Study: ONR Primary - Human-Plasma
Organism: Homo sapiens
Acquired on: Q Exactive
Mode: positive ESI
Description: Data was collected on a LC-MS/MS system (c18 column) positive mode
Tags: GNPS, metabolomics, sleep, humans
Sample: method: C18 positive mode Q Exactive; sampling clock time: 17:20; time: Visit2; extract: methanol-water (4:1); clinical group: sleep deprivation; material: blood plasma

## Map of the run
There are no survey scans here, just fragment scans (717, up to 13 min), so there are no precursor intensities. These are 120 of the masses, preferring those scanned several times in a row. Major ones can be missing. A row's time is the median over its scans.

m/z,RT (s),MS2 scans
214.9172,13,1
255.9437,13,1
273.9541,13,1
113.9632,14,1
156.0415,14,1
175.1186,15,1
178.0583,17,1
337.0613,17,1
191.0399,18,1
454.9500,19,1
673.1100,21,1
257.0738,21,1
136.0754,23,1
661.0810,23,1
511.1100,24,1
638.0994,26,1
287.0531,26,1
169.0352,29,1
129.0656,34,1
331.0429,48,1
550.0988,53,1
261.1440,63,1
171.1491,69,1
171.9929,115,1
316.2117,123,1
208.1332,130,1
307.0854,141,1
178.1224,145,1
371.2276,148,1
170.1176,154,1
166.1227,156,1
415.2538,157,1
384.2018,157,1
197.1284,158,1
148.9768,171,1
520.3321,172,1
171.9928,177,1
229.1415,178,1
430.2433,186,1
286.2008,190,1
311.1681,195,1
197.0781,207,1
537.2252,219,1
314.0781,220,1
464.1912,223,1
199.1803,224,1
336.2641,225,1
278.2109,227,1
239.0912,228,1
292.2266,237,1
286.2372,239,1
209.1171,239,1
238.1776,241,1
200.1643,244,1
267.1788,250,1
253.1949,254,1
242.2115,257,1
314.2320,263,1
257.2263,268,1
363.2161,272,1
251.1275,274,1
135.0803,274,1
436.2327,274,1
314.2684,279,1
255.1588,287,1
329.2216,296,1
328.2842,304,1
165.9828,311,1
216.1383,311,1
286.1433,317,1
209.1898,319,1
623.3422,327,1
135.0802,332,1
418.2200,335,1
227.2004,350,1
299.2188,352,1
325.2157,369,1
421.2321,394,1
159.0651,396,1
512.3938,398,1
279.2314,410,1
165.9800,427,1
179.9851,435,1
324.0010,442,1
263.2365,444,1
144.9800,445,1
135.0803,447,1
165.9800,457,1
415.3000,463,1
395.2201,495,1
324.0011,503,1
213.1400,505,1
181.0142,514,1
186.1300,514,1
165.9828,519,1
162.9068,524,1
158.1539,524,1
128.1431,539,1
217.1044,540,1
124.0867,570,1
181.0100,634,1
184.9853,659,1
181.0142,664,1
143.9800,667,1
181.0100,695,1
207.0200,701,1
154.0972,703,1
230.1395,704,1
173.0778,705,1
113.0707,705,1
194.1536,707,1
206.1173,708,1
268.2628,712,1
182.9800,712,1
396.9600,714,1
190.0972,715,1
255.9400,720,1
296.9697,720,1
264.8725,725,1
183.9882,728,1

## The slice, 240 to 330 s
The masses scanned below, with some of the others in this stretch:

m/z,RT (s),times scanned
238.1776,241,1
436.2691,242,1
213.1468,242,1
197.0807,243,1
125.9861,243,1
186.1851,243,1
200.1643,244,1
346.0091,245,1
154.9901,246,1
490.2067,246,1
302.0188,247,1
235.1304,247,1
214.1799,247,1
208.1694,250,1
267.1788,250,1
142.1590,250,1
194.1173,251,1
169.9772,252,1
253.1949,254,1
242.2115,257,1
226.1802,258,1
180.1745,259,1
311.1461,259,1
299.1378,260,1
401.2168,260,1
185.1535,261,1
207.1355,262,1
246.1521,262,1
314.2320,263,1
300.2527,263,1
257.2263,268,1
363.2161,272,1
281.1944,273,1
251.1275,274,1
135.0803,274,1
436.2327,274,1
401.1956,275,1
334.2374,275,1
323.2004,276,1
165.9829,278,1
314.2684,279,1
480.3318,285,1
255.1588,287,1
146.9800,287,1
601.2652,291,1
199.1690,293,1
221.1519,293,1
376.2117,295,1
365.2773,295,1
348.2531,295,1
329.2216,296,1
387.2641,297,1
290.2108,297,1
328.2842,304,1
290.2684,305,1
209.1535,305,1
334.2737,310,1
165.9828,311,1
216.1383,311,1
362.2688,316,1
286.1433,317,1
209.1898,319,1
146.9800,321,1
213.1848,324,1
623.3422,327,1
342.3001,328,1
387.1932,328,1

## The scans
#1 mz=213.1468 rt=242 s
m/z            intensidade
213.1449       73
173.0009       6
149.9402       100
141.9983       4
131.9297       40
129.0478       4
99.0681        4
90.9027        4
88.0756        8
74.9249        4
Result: Likely inorganic or metal-containing ion. (p = 0.80)

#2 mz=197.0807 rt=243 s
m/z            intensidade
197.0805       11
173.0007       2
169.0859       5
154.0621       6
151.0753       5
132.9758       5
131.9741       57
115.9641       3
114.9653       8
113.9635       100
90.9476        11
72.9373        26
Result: Likely formula C10H12O4 ([M+H]+, ion C10H13O4+). Much of the strong signal is not assigned to this ion.

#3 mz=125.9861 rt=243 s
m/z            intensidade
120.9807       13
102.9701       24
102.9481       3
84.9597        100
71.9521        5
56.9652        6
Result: Probably not a sample metabolite as such: calcium adduct ion, CaC3H4NO2+. (p = 0.65)

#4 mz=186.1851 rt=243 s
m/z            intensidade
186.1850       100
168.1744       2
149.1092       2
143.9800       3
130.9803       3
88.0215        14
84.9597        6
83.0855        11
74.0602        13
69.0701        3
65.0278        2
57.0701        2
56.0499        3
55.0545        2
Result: Likely formula C11H23NO ([M+H]+, ion C11H24NO+). (p = 0.90).
Annotated peaks: 55.0545 C4H7+; 56.0499 C3H6N+; 57.0701 C4H9+; 69.0701 C5H9+; 74.0602 C3H8NO+; 83.0855 C6H11+; 168.1744 C11H22N+; 186.1850 precursor

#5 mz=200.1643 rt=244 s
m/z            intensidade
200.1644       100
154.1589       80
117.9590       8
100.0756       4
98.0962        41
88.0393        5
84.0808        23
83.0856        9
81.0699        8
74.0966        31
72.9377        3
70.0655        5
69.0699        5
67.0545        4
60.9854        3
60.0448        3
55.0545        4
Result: Likely formula C11H21NO2 ([M+H]+, ion C11H22NO2+). (p = 0.77).
Annotated peaks: 55.0545 C4H7+; 60.0448 C2H6NO+; 67.0545 C5H7+; 69.0699 C5H9+; 70.0655 C4H8N+; 74.0966 C4H12N+; 81.0699 C6H9+; 83.0856 C6H11+; 84.0808 C5H10N+; 88.0393 C3H6NO2+; 98.0962 C6H12N+; 100.0756 C5H10NO+; 154.1589 C10H20N+; 200.1644 precursor
Possible structures for C11H21NO2 [M+H]+ (probability): 15% CC(C)=CCCC(C)CNCC(=O)O; 3% CCCCCC=CCC(NC)C(=O)O (in silico); 82% none of these

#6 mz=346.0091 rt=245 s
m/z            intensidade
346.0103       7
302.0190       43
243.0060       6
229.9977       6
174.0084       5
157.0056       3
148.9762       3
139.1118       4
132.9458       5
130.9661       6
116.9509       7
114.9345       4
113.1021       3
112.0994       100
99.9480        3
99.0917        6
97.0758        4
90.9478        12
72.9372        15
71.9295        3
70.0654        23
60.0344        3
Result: Probably not a sample metabolite as such: iron adduct ion, FeC10H14N2O8+. (p = 0.67)

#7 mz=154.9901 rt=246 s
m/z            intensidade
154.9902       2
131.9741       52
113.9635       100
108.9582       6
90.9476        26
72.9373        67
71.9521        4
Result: Likely inorganic or metal-containing ion. (p = 0.80)

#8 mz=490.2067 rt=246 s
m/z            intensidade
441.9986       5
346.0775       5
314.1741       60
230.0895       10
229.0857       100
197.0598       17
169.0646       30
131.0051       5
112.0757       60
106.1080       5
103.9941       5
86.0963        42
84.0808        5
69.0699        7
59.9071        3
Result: Likely formula C25H31NO9 ([M+H]+, ion C25H32NO9+). (p = 0.87).
Annotated peaks: 69.0699 C5H9+; 84.0808 C5H10N+; 86.0963 C5H12N+; 112.0757 C6H10NO+; 169.0646 C12H9O+; 197.0598 C13H9O2+; 229.0857 C14H13O3+; 314.1741 C19H24NO3+
Possible structures for C25H31NO9 [M+H]+ (probability): 15% COc1cc(C=CC=CC=CC(=O)N2CCCCC2)ccc1OC1OC(C(=O)O)C(O)C(O)C1O (in silico); 85% none of these

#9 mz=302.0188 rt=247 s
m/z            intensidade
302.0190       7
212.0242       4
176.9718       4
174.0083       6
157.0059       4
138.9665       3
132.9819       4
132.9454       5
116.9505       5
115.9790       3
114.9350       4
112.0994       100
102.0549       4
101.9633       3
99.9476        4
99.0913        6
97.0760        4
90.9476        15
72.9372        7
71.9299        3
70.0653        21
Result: Fragments with one fitting formula: 99.0913 C5H11N2+, 70.0653 C4H8N+. Often a marker: 70.0653 (proline immonium); isomers are possible.

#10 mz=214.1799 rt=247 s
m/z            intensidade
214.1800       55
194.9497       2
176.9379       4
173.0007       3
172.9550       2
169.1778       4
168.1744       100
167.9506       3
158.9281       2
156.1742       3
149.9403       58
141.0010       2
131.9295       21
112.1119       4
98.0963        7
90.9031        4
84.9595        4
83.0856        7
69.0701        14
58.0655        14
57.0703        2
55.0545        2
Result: Best ion formula, uncertain: C12H24NO2+. This spectrum alone may not be enough to confirm it. (p = 0.82).
Annotated peaks: 58.0655 C3H8N+; 69.0701 C5H9+; 83.0856 C6H11+; 98.0963 C6H12N+; 168.1744 C11H22N+; 214.1800 precursor
Possible structures for C12H23NO2 [M+H]+ (probability): 9% C=CCCCCCCCCC(N)C(=O)O (in silico); 6% 6-hexylpiperidine-2-carboxylic acid, CCCCCCC1CCCC(C(=O)O)N1; 4% 5-heptylpyrrolidine-2-carboxylic acid, CCCCCCCC1CCC(C(=O)O)N1; 81% none of these

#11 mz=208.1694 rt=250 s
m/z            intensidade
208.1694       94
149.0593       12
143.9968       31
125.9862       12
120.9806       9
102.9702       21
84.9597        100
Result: Best ion formula, uncertain: C13H22NO+. A better scan would help confirm this. Much of the strong signal is not assigned to this ion.

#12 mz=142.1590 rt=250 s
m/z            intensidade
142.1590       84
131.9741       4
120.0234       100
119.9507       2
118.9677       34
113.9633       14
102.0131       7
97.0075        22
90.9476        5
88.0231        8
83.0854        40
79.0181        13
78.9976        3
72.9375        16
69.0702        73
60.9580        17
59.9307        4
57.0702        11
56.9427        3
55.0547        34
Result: Composition C9H20N+; not identified further.

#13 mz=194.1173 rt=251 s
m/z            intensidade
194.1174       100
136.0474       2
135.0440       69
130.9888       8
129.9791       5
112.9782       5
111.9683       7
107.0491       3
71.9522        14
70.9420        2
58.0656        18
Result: Likely formula C11H16NO2 ([M]+, ion C11H16NO2+). (p = 0.81).
Annotated peaks: 58.0656 C3H8N+; 107.0491 C7H7O+; 135.0440 C8H7O2+; 194.1174 precursor
Possible structures for C11H16NO2 [M]+ (probability): 48% (4-carboxyphenyl)methyl-trimethylazanium, C[N+](C)(C)Cc1ccc(C(=O)O)cc1; 3% (3-carboxyphenyl)methyl-trimethylazanium, C[N+](C)(C)Cc1cccc(C(=O)O)c1; 49% none of these

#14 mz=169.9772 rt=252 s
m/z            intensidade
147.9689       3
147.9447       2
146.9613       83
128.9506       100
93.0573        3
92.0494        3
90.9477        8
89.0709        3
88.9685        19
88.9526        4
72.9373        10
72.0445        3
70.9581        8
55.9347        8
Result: Likely inorganic or metal-containing ion. (p = 0.80)

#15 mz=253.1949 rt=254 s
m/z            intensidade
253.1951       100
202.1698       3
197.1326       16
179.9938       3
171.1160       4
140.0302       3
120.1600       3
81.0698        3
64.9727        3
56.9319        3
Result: Composition C19H25+; not identified further. A better scan would help confirm this. (p = 0.94).
Annotated peaks: 81.0698 C6H9+; 171.1160 C13H15+; 197.1326 C15H17+; 253.1951 precursor

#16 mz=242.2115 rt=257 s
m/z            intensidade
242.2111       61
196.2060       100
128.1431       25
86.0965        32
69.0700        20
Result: Likely formula C14H27NO2 ([M+H]+, ion C14H28NO2+). (p = 0.90).
Annotated peaks: 69.0700 C5H9+; 86.0965 C5H12N+; 128.1431 C8H18N+; 196.2060 C13H26N+; 242.2111 precursor

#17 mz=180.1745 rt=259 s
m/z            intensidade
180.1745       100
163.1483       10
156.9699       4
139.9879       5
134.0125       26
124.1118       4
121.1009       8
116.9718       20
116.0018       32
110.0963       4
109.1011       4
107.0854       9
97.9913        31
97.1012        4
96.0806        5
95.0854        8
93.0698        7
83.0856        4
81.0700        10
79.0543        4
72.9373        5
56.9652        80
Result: Composition C12H22N+; not identified further. May be an in-source fragment. Much of the strong signal is not assigned to this ion.

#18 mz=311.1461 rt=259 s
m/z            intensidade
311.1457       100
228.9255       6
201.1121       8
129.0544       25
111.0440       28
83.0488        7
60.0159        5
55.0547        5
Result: Best ion formula, uncertain: C14H24NaO6+. A better scan would help confirm this. (p = 0.88).
Annotated peaks: 55.0547 C4H7+; 83.0488 C5H7O+; 111.0440 C6H7O2+; 129.0544 C6H9O3+; 201.1121 C10H17O4+; 311.1457 precursor

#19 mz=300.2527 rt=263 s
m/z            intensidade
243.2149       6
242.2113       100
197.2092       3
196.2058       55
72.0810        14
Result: Likely formula C17H33NO3 ([M+H]+, ion C17H34NO3+). (p = 0.97).
Annotated peaks: 72.0810 C4H10N+; 196.2058 C13H26N+; 242.2113 C14H28NO2+

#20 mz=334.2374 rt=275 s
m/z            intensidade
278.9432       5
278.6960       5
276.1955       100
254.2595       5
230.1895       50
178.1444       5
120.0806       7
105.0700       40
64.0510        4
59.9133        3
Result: Likely formula C20H31NO3 ([M+H]+, ion C20H32NO3+). (p = 0.97).
Annotated peaks: 105.0700 C8H9+; 120.0806 C8H10N+; 178.1444 C8H20NO3+; 230.1895 C16H24N+; 276.1955 C17H26NO2+

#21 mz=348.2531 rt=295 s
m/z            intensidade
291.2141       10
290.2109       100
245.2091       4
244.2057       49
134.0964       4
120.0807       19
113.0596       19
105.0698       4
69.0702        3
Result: Composition C21H34NO3+; not identified further. (p = 0.99).
Annotated peaks: 113.0596 C6H9O2+; 120.0807 C8H10N+; 244.2057 C17H26N+; 290.2109 C18H28NO2+

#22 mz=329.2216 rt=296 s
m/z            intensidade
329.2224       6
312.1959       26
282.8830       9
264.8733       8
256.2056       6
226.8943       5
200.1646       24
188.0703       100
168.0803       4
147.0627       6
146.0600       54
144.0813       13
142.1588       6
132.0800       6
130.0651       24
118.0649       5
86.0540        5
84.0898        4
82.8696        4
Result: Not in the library, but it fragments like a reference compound (CCCCCCCC(C)NC(Cc1c[nH]c2ccccc12)C(=O)O) offset by -2.0157 = -H2. Likely C20H28N2O2, observed as [M+H]+. The formula is firmer than the structure.
Annotated peaks: 118.0649 C8H8N+; 130.0651 C9H8N+; 132.0800 C9H10N+; 142.1588 C9H20N+; 144.0813 C10H10N+; 146.0600 C9H8NO+; 188.0703 C11H10NO2+; 200.1646 C11H22NO2+; 312.1959 C20H26NO2+; 329.2224 precursor

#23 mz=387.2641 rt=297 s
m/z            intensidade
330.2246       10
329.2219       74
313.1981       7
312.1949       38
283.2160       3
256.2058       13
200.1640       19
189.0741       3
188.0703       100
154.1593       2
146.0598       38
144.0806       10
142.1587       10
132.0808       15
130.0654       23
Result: Best ion formula, uncertain: C23H35N2O3+. (p = 0.66).
Annotated peaks: 130.0654 C9H8N+; 132.0808 C9H10N+; 142.1587 C9H20N+; 144.0806 C10H10N+; 146.0598 C9H8NO+; 188.0703 C11H10NO2+; 200.1640 C11H22NO2+; 256.2058 C18H26N+; 312.1949 C20H26NO2+; 329.2219 C20H29N2O2+

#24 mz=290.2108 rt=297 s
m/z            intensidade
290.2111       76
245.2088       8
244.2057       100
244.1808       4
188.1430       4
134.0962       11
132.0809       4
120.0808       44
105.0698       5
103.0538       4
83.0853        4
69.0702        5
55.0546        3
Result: Composition C18H28NO2+; not identified further. (p = 1.00). Class: Carboxylic acids and derivatives.
Annotated peaks: 69.0702 C5H9+; 83.0853 C6H11+; 105.0698 C8H9+; 120.0808 C8H10N+; 132.0809 C9H10N+; 134.0962 C9H12N+; 244.2057 C17H26N+; 290.2111 precursor

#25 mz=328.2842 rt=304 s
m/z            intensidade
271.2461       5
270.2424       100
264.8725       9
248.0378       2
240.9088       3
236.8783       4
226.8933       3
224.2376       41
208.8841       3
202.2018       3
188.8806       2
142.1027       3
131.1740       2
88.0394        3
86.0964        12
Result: Composition C19H38NO3+; not identified further. (p = 0.98).
Annotated peaks: 86.0964 C5H12N+; 224.2376 C15H30N+; 270.2424 C16H32NO2+

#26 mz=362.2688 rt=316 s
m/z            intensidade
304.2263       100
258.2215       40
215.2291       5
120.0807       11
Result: Composition C22H36NO3+; not identified further. (p = 0.95).
Annotated peaks: 120.0807 C8H10N+; 258.2215 C18H28N+; 304.2263 C19H30NO2+

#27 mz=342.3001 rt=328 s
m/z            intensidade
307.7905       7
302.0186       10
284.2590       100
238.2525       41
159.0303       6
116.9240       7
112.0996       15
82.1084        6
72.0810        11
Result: Likely formula C20H39NO3 ([M+H]+, ion C20H40NO3+). (p = 0.95).
Annotated peaks: 72.0810 C4H10N+; 238.2525 C16H32N+; 284.2590 C17H34NO2+

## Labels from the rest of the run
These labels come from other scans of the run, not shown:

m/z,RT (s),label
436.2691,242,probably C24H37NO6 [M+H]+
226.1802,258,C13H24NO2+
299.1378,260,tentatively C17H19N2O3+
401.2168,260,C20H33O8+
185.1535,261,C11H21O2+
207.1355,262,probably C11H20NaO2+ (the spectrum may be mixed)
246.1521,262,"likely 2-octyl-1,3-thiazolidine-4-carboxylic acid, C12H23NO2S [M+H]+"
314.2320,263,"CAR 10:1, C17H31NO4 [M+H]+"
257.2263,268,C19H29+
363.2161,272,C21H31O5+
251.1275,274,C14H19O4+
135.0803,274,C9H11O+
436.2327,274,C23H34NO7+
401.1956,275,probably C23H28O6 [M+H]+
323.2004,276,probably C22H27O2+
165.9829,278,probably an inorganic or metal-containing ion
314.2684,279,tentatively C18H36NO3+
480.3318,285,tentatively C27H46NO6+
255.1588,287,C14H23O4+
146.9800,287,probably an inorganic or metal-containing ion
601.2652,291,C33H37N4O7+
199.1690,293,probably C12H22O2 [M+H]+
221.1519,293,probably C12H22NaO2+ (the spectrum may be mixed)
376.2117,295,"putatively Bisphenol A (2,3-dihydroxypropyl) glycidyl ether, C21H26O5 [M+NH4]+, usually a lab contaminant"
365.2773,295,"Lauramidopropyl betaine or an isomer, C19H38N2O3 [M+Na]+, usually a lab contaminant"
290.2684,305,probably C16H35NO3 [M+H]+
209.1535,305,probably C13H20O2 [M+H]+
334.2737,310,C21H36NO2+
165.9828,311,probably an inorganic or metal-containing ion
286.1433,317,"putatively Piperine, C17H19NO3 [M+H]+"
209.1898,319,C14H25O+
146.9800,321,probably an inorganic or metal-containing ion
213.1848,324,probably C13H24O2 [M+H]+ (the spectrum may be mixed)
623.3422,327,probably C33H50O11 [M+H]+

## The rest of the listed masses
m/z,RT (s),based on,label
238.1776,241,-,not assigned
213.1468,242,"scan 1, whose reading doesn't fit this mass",not assigned
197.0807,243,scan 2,probably C10H12O4 [M+H]+ (the spectrum may be mixed)
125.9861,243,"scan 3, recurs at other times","probably a calcium adduct ion (perhaps background, or a peak's tail)"
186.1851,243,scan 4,probably C11H23NO [M+H]+
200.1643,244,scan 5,probably C11H21NO2 [M+H]+
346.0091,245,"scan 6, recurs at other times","probably an iron adduct ion (perhaps background, or a peak's tail)"
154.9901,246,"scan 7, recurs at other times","probably an inorganic or metal-containing ion (perhaps background, or a peak's tail)"
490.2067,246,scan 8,probably C25H31NO9 [M+H]+
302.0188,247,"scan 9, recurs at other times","not assigned (perhaps background, or a peak's tail)"
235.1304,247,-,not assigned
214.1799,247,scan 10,tentatively C12H24NO2+
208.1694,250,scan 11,tentatively C13H22NO+ (the spectrum may be mixed)
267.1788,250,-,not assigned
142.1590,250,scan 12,probably C9H20N+
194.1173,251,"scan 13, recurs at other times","probably C11H16NO2 [M]+ (perhaps background, or a peak's tail)"
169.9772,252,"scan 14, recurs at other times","probably an inorganic or metal-containing ion (perhaps background, or a peak's tail)"
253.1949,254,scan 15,probably C19H25+
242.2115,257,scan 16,probably C14H27NO2 [M+H]+
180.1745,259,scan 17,probably C12H22N+ (the spectrum may be mixed)
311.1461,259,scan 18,tentatively C14H24NaO6+
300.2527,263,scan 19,probably C17H33NO3 [M+H]+
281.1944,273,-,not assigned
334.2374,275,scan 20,probably C20H31NO3 [M+H]+
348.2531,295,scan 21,C21H34NO3+
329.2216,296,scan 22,probably C20H28N2O2 [M+H]+
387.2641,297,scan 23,tentatively C23H35N2O3+
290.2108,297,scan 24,C18H28NO2+
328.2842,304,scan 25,C19H38NO3+
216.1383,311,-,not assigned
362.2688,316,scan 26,C22H36NO3+
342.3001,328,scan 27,probably C20H39NO3 [M+H]+
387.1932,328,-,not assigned